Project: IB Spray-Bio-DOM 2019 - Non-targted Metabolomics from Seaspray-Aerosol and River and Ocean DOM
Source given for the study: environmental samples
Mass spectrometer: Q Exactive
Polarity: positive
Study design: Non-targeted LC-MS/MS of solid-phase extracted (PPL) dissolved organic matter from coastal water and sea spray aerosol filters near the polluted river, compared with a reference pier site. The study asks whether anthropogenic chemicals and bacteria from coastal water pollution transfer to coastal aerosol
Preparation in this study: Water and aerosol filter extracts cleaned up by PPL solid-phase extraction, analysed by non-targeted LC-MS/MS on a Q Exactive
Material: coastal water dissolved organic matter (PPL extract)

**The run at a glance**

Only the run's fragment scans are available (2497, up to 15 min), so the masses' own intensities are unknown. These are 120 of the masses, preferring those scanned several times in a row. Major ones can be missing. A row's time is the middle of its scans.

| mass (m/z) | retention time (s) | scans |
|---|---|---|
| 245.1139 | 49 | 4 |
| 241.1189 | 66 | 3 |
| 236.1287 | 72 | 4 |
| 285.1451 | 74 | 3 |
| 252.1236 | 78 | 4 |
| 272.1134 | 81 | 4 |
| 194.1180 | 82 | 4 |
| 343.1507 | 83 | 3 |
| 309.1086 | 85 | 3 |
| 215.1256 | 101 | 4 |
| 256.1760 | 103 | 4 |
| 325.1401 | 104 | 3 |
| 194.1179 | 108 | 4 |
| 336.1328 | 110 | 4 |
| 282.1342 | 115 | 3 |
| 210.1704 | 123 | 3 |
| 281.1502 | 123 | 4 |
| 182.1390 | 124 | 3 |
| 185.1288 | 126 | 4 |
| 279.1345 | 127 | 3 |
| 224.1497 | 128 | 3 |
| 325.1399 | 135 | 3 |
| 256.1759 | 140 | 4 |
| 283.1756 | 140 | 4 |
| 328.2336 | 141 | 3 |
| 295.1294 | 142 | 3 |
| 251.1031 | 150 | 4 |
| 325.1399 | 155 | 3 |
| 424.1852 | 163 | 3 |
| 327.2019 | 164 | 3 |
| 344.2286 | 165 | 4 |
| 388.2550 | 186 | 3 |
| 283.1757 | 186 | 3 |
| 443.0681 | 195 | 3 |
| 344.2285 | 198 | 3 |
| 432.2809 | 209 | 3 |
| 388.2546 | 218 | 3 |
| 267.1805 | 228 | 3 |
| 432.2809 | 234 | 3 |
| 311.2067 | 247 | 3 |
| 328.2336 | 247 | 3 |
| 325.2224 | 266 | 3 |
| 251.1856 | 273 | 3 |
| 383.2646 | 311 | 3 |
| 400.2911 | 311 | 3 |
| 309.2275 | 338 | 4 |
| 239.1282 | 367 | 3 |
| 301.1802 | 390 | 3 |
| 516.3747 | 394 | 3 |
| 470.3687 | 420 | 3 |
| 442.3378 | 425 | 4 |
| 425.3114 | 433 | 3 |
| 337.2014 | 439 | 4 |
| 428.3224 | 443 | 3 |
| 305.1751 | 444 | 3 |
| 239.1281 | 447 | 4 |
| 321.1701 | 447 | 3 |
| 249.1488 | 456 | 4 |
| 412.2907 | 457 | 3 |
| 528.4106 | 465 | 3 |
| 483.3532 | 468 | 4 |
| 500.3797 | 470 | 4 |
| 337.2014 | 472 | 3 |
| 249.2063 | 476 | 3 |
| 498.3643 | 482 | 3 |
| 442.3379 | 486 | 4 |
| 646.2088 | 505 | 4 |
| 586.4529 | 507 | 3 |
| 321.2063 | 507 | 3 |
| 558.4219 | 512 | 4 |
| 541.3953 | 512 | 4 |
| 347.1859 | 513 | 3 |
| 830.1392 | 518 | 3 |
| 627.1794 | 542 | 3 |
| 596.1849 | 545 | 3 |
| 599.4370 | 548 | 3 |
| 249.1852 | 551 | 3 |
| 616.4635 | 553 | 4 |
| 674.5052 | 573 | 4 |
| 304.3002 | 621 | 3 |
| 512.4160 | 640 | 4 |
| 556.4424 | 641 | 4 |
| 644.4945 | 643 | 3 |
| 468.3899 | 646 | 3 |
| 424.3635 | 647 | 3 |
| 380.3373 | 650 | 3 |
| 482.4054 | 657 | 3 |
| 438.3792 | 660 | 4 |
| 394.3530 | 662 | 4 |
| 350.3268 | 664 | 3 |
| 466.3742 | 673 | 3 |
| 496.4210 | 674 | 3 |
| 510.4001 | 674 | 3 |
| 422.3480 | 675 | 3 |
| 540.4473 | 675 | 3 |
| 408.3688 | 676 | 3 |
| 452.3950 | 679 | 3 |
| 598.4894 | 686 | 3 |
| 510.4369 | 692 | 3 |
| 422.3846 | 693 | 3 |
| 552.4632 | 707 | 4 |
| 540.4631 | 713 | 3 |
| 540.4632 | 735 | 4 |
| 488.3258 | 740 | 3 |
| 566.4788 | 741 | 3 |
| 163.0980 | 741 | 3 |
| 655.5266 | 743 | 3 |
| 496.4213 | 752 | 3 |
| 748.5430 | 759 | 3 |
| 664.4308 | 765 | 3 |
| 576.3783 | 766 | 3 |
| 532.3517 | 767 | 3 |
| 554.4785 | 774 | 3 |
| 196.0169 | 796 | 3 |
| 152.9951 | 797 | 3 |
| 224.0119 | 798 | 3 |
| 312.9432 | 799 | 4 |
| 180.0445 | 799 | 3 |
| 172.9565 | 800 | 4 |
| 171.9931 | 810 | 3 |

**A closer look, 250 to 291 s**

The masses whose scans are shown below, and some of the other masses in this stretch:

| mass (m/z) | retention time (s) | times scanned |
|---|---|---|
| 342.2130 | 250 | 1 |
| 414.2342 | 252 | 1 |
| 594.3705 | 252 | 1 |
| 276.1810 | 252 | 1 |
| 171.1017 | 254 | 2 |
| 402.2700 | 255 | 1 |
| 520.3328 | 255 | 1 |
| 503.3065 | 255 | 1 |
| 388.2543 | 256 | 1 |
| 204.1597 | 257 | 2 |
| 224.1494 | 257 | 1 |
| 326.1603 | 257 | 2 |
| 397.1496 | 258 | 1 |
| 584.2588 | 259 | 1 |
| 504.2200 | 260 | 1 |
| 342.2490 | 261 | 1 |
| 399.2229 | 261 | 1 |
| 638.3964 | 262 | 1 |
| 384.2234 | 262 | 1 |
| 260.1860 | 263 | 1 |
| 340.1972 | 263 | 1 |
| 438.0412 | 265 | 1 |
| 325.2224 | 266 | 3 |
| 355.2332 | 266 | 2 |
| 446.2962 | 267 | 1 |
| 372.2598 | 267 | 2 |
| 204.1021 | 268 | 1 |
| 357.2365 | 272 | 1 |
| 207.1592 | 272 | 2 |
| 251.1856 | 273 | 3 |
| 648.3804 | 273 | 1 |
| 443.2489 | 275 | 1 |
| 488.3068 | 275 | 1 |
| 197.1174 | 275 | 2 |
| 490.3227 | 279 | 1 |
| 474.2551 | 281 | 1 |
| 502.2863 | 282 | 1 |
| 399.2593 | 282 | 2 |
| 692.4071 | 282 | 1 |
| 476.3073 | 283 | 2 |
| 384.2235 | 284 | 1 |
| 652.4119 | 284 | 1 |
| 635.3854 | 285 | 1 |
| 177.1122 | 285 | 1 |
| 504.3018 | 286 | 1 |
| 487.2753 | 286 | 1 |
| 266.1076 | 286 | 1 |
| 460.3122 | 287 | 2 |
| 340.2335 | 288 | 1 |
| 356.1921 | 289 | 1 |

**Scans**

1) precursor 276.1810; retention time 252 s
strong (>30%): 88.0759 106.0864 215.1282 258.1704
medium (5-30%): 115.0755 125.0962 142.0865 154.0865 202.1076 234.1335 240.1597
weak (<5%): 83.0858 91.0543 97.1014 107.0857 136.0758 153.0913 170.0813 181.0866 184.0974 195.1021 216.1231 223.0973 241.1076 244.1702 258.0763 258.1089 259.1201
Likely formula C13H25NO5 ([M+H]+, ion C13H26NO5+).
Assigned peaks: 258.1704 C13H24NO4+ (H2O lost); 240.1597 C13H22NO3+ (2 H2O lost); 234.1335 C10H20NO5+ (C3H6 lost); 215.1282 C11H19O4+ (C2H7NO lost); 202.1076 C9H16NO4+ (C4H10O lost); 142.0865 C7H12NO2+; 125.0962 C8H13O+; 115.0755 C6H11O2+; 106.0864 C4H12NO2+; 97.1014 C7H13+; 88.0759 C4H10NO+

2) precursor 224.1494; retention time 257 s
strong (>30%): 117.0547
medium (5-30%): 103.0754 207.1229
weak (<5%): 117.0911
Likely formula C9H18O5 ([M+NH4]+, ion C9H22NO5+).
Assigned peaks: 207.1229 C9H19O5+ (NH3 lost); 117.0547 C5H9O3+; 103.0754 C5H11O2+
Structure candidates for C9H18O5 [M+NH4]+, most likely first: 24% methyl 2-[2-(2-ethoxyethoxy)ethoxy]acetate, CCOCCOCCOCC(=O)OC; 6% CCOCCOCCOC(=O)COC (in silico); 70% other

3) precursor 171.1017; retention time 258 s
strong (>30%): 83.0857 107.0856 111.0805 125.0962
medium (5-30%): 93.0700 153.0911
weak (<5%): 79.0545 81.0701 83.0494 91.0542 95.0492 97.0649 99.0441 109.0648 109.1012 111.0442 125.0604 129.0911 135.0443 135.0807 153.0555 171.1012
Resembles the [M+H]+ spectrum of 3-phenyllactic acid (O=C(O)C(O)Cc1ccccc1, m/z 167.0703); the precursor differs by +H4. Ion C9H15O3+, neutral C9H14O3. Most simply four more hydrogens, position undetermined. The link is tentative.
Assigned peaks: 171.1012 C9H15O3+ (precursor); 153.0911 C9H13O2+ (H2O lost); 135.0807 C9H11O+ (2 H2O lost); 125.0962 C8H13O+ (CH2O2 lost); 125.0604 C7H9O2+ (C2H6O lost); 111.0805 C7H11O+ (C2H4O2 lost); 109.1012 C8H13+ (CH2O3 lost); 107.0856 C8H11+ (CH2O2 + H2O lost); 93.0700 C7H9+ (C2H6O3 lost); 91.0542 C7H7+; 83.0857 C6H11+ (C3H4O3 lost); 81.0701 C6H9+ (C3H6O3 lost); 79.0545 C6H7+ (C3H8O3 lost)

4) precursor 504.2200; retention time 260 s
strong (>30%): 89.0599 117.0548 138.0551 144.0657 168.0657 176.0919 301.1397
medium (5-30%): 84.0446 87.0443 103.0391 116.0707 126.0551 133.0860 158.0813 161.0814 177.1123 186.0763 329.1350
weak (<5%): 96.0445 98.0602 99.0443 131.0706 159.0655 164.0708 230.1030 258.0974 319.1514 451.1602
The ion is C21H34N3O11+.
Assigned peaks: 329.1350 C14H21N2O7+; 319.1514 C13H23N2O7+; 301.1397 C13H21N2O6+; 258.0974 C11H16NO6+; 186.0763 C8H12NO4+; 177.1123 C8H17O4+; 176.0919 C7H14NO4+; 168.0657 C8H10NO3+; 161.0814 C7H13O4+; 158.0813 C7H12NO3+; 144.0657 C6H10NO3+; 138.0551 C7H8NO2+; 133.0860 C6H13O3+; 126.0551 C6H8NO2+; 117.0548 C5H9O3+; 116.0707 C5H10NO2+; 103.0391 C4H7O3+; 98.0602 C5H8NO+; 96.0445 C5H6NO+; 89.0599 C4H9O2+; 87.0443 C4H7O2+; 84.0446 C4H6NO+

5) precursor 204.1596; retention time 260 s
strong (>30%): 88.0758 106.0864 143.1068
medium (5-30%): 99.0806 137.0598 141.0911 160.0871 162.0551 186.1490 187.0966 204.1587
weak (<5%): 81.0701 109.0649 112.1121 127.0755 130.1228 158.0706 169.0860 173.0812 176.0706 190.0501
The ion is C10H22NO3+. Class: Fatty Acyls.
Assigned peaks: 204.1587 C10H22NO3+ (precursor); 186.1490 C10H20NO2+ (H2O lost); 143.1068 C8H15O2+ (C2H7NO lost); 141.0911 C8H13O2+; 106.0864 C4H12NO2+ (C6H10O lost); 99.0806 C6H11O+; 88.0758 C4H10NO+

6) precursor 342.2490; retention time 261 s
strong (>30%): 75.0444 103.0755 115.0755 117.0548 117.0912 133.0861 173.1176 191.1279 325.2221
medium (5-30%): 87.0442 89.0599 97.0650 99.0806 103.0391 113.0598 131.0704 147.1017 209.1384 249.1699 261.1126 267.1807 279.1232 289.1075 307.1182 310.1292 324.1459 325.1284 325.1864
Likely formula C15H32O7 ([M+NH4]+, ion C15H36NO7+).
Assigned peaks: 325.2221 C15H33O7+ (NH3 lost); 267.1807 C12H27O6+ (C3H9NO lost); 249.1699 C12H25O5+; 209.1384 C9H21O5+; 173.1176 C9H17O3+; 147.1017 C7H15O3+; 133.0861 C6H13O3+; 131.0704 C6H11O3+; 117.0912 C6H13O2+; 117.0548 C5H9O3+; 115.0755 C6H11O2+; 113.0598 C6H9O2+; 103.0755 C5H11O2+; 103.0391 C4H7O3+; 99.0806 C6H11O+; 97.0650 C6H9O+; 89.0599 C4H9O2+; 87.0442 C4H7O2+; 75.0444 C3H7O2+
Structure candidates for C15H32O7 [M+NH4]+, most likely first: 11% CC(O)COCC(COCC(C)OCC(C)O)OCC(C)O; 89% other

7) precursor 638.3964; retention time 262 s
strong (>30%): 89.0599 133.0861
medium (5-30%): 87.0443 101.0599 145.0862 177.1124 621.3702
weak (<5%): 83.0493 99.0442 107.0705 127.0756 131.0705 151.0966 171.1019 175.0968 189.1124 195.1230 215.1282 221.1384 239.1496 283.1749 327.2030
Likely formula C27H56O15 ([M+NH4]+, ion C27H60NO15+). Class: Glycerolipids.
Assigned peaks: 621.3702 C27H57O15+ (NH3 lost); 239.1496 C10H23O6+; 189.1124 C9H17O4+; 177.1124 C8H17O4+; 145.0862 C7H13O3+; 133.0861 C6H13O3+; 101.0599 C5H9O2+; 89.0599 C4H9O2+; 87.0443 C4H7O2+
Structure candidates for C27H56O15 [M+NH4]+, most likely first: 11% OCCOCCOCCOCCOCCOCCOCCOCCOCCOCCOCCOCOCCOCCO; 10% OCCOCCOCCOCCOCCOCCOCC(O)COCCOCCOCCOCCOCCOCCO (in silico); 79% other

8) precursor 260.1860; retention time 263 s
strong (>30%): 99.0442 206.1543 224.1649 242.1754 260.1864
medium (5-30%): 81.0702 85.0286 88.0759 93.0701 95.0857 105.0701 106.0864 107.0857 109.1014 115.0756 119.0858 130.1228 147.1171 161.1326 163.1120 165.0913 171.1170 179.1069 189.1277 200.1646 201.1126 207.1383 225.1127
The ion is C13H26NO4+.
Assigned peaks: 260.1864 C13H26NO4+ (precursor); 242.1754 C13H24NO3+ (H2O lost); 224.1649 C13H22NO2+ (2 H2O lost); 207.1383 C13H19O2+ (2 H2O + NH3 lost); 206.1543 C13H20NO+ (3 H2O lost); 201.1126 C10H17O4+ (C3H9N lost); 200.1646 C11H22NO2+ (C2H4O2 lost); 189.1277 C13H17O+; 179.1069 C11H15O2+; 171.1170 C13H15+; 165.0913 C10H13O2+; 163.1120 C11H15O+; 161.1326 C12H17+; 147.1171 C11H15+; 130.1228 C7H16NO+; 119.0858 C9H11+; 115.0756 C6H11O2+; 109.1014 C8H13+; 107.0857 C8H11+; 106.0864 C4H12NO2+; 105.0701 C8H9+; 99.0442 C5H7O2+; 95.0857 C7H11+; 93.0701 C7H9+; 88.0759 C4H10NO+; 85.0286 C4H5O2+; 81.0702 C6H9+

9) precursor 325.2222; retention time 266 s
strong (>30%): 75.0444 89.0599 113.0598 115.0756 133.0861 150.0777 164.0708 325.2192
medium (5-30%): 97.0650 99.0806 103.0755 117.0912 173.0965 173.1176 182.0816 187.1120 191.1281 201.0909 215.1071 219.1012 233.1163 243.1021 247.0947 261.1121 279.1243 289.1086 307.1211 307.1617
Likely formula C15H32O7 ([M+H]+, ion C15H33O7+).
Assigned peaks: 325.2192 C15H33O7+ (precursor); 191.1281 C9H19O4+; 173.1176 C9H17O3+; 173.0965 C12H13O+; 133.0861 C6H13O3+; 117.0912 C6H13O2+; 115.0756 C6H11O2+; 113.0598 C6H9O2+; 103.0755 C5H11O2+; 99.0806 C6H11O+; 97.0650 C6H9O+; 89.0599 C4H9O2+; 75.0444 C3H7O2+

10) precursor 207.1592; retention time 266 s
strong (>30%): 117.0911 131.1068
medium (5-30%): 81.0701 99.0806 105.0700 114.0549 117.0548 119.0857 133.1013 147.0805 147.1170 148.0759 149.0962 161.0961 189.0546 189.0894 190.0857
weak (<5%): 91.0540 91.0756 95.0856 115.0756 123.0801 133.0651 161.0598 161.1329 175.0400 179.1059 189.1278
Likely formula C10H22O4 ([M+H]+, ion C10H23O4+). Class: Organooxygen compounds.
Assigned peaks: 131.1068 C7H15O2+ (C3H8O2 lost); 123.0801 C8H11O+; 119.0857 C9H11+; 117.0911 C6H13O2+ (C4H10O2 lost); 105.0700 C8H9+; 99.0806 C6H11O+; 95.0856 C7H11+; 91.0756 C4H11O2+; 91.0540 C7H7+; 81.0701 C6H9+

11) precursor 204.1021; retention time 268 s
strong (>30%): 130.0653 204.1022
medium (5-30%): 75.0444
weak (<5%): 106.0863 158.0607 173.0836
The ion is C12H14NO2+.
Assigned peaks: 204.1022 C12H14NO2+ (precursor); 130.0653 C9H8N+ (C3H6O2 lost); 75.0444 C3H7O2+

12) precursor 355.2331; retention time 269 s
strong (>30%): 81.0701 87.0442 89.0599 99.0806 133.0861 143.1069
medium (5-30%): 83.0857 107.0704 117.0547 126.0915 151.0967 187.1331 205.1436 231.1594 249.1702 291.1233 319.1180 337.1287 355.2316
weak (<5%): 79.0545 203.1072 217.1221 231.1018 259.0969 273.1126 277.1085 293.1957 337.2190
Likely formula C16H34O8 ([M+H]+, ion C16H35O8+). Class: Organooxygen compounds.
Assigned peaks: 355.2316 C16H35O8+ (precursor); 293.1957 C14H29O6+ (C2H6O2 lost); 249.1702 C12H25O5+; 205.1436 C10H21O4+; 187.1331 C10H19O3+; 151.0967 C6H15O4+; 143.1069 C8H15O2+; 133.0861 C6H13O3+; 117.0547 C5H9O3+; 107.0704 C4H11O3+; 99.0806 C6H11O+; 89.0599 C4H9O2+; 87.0442 C4H7O2+; 83.0857 C6H11+; 81.0701 C6H9+; 79.0545 C6H7+
Structure candidates for C16H34O8 [M+H]+, most likely first: 15% CCC(CO)(COCCOCCO)COCCOCCOCCO (in silico); 85% other

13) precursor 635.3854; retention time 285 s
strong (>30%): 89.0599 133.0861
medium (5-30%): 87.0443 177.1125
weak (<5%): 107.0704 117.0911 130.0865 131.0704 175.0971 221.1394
Likely HO-PEG14-OH, OCCOCCOCCOCCOCCOCCOCCOCCOCCOCCOCCOCCOCCOCCO (C28H58O15, [M+H]+). Class: Organooxygen compounds.
Assigned peaks: 177.1125 C8H17O4+; 133.0861 C6H13O3+; 131.0704 C6H11O3+; 89.0599 C4H9O2+; 87.0443 C4H7O2+
Structure candidates for C28H58O15 [M+H]+, most likely first: 83% HO-PEG14-OH, OCCOCCOCCOCCOCCOCCOCCOCCOCCOCCOCCOCCOCCOCCO; 17% other

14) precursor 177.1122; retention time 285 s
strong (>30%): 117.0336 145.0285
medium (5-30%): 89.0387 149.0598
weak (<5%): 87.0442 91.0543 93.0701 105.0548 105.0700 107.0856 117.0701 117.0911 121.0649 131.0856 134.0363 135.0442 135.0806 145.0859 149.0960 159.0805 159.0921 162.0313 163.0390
Likely formula C8H16O4 ([M+H]+, ion C8H17O4+). Some main peaks are unassigned, so the spectrum may be mixed.

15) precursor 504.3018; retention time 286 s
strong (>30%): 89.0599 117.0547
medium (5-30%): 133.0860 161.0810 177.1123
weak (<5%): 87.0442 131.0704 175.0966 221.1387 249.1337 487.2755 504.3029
Likely COC(=O)COCCOCCOCCOCCOCCOCCOCCOCCOCCO (C21H42O12, [M+NH4]+). Class: Carboxylic acids and derivatives.
Assigned peaks: 504.3029 C21H46NO12+ (precursor); 177.1123 C8H17O4+; 161.0810 C7H13O4+; 133.0860 C6H13O3+; 117.0547 C5H9O3+; 89.0599 C4H9O2+; 87.0442 C4H7O2+
Structure candidates for C21H42O12 [M+NH4]+, most likely first: 79% COC(=O)COCCOCCOCCOCCOCCOCCOCCOCCOCCO; 21% other

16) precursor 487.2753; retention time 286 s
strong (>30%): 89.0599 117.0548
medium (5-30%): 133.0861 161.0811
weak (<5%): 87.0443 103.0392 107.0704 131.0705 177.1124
Appears at about the same time as scan 15, and the two masses fit one molecule, C21H42O12, as [M+NH4]+ there and [M+H]+ here. [M+H]+ of C21H42O12; best candidate, uncertain: COC(=O)COCCOCCOCCOCCOCCOCCOCCOCCOCCO. Class: Carboxylic acids and derivatives.
Assigned peaks: 161.0811 C7H13O4+; 133.0861 C6H13O3+; 117.0548 C5H9O3+; 89.0599 C4H9O2+; 87.0443 C4H7O2+
Structure candidates for C21H42O12 [M+H]+, most likely first: 63% COC(=O)COCCOCCOCCOCCOCCOCCOCCOCCOCCO; 7% O=C(O)CCOCCOCCOCCOCCOCCOCCOCCOCCOCCO; 30% other

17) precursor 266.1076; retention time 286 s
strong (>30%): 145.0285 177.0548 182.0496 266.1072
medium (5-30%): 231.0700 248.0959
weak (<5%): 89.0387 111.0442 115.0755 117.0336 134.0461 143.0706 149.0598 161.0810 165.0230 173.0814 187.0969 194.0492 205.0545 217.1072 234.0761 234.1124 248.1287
Likely calcium adduct ion: CaC9H23N2O2Cl+.

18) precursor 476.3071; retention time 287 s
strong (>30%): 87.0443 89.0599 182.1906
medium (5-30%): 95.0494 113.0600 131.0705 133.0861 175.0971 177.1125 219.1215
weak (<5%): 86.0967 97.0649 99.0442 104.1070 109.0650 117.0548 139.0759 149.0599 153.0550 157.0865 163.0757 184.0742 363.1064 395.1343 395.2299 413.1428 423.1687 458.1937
Tentative composition C20H46NO11+. Class: Organooxygen compounds.
Assigned peaks: 182.1906 C12H24N+; 177.1125 C8H17O4+; 175.0971 C8H15O4+; 157.0865 C8H13O3+; 133.0861 C6H13O3+; 131.0705 C6H11O3+; 113.0600 C6H9O2+; 97.0649 C6H9O+; 95.0494 C6H7O+; 89.0599 C4H9O2+; 87.0443 C4H7O2+

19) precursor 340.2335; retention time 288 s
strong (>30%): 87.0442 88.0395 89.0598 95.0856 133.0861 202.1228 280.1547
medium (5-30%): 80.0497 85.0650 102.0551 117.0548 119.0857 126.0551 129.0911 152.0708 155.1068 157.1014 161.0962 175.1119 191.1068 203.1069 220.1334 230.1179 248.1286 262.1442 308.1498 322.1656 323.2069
Tentative composition C15H34NO7+.
Assigned peaks: 323.2069 C15H31O7+ (NH3 lost); 175.1119 C12H15O+; 161.0962 C11H13O+; 157.1014 C12H13+; 155.1068 C9H15O2+; 152.0708 C8H10NO2+; 133.0861 C6H13O3+; 129.0911 C7H13O2+; 126.0551 C6H8NO2+; 119.0857 C9H11+; 117.0548 C5H9O3+; 102.0551 C4H8NO2+; 95.0856 C7H11+; 89.0598 C4H9O2+; 88.0395 C3H6NO2+; 87.0442 C4H7O2+; 85.0650 C5H9O+; 80.0497 C5H6N+

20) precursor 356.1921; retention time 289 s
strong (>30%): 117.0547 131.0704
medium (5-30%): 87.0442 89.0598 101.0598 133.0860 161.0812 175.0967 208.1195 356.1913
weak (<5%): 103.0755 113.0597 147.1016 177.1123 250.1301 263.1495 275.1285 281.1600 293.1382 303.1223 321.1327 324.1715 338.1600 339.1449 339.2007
[M+NH4]+ of C14H26O9; a weak lead is COC(=O)COCCOCCOCCOCCOCC(=O)OC or something close to it. This scan alone may not settle the call.
Assigned peaks: 356.1913 C14H30NO9+ (precursor); 175.0967 C8H15O4+; 161.0812 C7H13O4+; 133.0860 C6H13O3+; 131.0704 C6H11O3+; 117.0547 C5H9O3+; 103.0755 C5H11O2+; 101.0598 C5H9O2+; 89.0598 C4H9O2+; 87.0442 C4H7O2+
Structure candidates for C14H26O9 [M+NH4]+, most likely first: 7% COC(=O)COCCOCCOCCOCCOCC(=O)OC; 4% O=C(O)CCOCCOCCOCCOCCOCCC(=O)O; 89% other

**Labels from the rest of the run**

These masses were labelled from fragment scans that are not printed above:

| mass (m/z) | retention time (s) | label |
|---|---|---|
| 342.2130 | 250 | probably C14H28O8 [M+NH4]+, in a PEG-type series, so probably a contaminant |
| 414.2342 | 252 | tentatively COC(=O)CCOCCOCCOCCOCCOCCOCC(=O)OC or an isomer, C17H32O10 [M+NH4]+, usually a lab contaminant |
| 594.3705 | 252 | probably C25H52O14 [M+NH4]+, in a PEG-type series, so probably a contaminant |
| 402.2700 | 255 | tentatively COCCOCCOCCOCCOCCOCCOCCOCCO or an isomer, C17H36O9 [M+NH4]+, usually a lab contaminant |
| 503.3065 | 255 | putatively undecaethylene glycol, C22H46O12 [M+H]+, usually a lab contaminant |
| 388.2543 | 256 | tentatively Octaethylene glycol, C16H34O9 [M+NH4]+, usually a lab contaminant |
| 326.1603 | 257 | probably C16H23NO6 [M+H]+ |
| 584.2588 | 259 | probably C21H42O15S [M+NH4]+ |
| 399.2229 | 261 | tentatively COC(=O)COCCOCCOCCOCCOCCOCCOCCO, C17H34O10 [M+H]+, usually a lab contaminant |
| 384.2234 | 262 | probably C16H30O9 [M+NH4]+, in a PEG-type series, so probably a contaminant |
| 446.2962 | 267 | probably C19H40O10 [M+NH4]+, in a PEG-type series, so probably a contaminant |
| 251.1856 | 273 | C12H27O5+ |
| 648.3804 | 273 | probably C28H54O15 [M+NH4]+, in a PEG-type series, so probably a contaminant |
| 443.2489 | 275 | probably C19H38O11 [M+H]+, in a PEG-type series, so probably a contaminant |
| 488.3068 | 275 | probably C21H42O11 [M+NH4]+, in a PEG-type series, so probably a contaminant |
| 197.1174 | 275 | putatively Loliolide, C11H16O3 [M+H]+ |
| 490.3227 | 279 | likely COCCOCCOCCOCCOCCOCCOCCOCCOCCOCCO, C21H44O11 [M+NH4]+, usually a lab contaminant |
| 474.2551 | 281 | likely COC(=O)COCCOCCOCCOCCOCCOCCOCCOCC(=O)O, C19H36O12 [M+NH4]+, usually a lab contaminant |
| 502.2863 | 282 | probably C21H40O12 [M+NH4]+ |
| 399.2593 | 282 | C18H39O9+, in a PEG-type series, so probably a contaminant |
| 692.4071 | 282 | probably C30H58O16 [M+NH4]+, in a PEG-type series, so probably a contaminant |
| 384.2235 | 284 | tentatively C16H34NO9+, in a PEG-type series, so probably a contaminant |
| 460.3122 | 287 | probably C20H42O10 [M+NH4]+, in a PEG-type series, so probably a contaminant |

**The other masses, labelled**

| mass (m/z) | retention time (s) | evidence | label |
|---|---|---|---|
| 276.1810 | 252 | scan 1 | probably C13H25NO5 [M+H]+ |
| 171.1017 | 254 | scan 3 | probably C9H14O3 [M+H]+ |
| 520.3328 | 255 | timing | probably [M+NH4]+ of the molecule that gives 503.3065 (putatively undecaethylene glycol), usually a lab contaminant |
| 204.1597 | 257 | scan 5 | C10H22NO3+ |
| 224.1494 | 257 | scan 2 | probably C9H18O5 [M+NH4]+ |
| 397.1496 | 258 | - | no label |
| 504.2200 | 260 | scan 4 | C21H34N3O11+ |
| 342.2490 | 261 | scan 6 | probably C15H32O7 [M+NH4]+ |
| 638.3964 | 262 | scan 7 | probably C27H56O15 [M+NH4]+, in a PEG-type series, so probably a contaminant |
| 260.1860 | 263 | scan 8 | C13H26NO4+ |
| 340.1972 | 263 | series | likely a PEG-type polymer or detergent, in a series 44.026 Da apart in neutral mass |
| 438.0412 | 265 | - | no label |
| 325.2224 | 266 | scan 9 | probably C15H32O7 [M+H]+ |
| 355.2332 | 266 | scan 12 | probably C16H34O8 [M+H]+, in a PEG-type series, so probably a contaminant |
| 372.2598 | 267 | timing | probably [M+NH4]+ of the molecule that gives 355.2332 (C16H34O8), in a PEG-type series, so probably a contaminant |
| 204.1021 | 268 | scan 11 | C12H14NO2+ |
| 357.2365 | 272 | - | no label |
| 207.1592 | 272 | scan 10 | probably C10H22O4 [M+H]+ |
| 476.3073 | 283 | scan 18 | tentatively C20H46NO11+, in a PEG-type series, so probably a contaminant |
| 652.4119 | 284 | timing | probably [M+NH4]+ of the molecule that gives 635.3854 (likely HO-PEG14-OH), usually a lab contaminant |
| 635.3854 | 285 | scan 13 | likely HO-PEG14-OH, C28H58O15 [M+H]+, usually a lab contaminant |
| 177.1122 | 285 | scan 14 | probably C8H16O4 [M+H]+ (the spectrum may be mixed) |
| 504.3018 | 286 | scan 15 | likely COC(=O)COCCOCCOCCOCCOCCOCCOCCOCCOCCO, C21H42O12 [M+NH4]+, usually a lab contaminant |
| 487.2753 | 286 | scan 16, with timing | probably [M+H]+ of the molecule that gives 504.3018 (likely COC(=O)COCCOCCOCCOCCOCCOCCOCCOCCOCCO), usually a lab contaminant |
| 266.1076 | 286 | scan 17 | probably a calcium adduct ion |
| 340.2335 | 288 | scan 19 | tentatively C15H34NO7+, in a PEG-type series, so probably a contaminant |
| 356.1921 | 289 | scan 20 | tentatively COC(=O)COCCOCCOCCOCCOCC(=O)OC or an isomer, C14H26O9 [M+NH4]+, usually a lab contaminant |

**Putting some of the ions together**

- At 255 s, 2 masses probably come from one molecule, putatively undecaethylene glycol (C22H46O12), usually a lab contaminant: 503.3065 [M+H]+ and 520.3328 [M+NH4]+.
- At 266 s, 2 masses probably come from one molecule, C16H34O8, in a PEG-type series, so probably a contaminant: 355.2332 [M+H]+ and 372.2598 [M+NH4]+.
- At 285 s, 2 masses probably come from one molecule, likely HO-PEG14-OH (C28H58O15), usually a lab contaminant: 635.3854 [M+H]+ and 652.4119 [M+NH4]+.
- At 286 s, 2 masses probably come from one molecule, likely COC(=O)COCCOCCOCCOCCOCCOCCOCCOCCOCCO (C21H42O12), usually a lab contaminant: 504.3018 [M+NH4]+ and 487.2753 [M+H]+.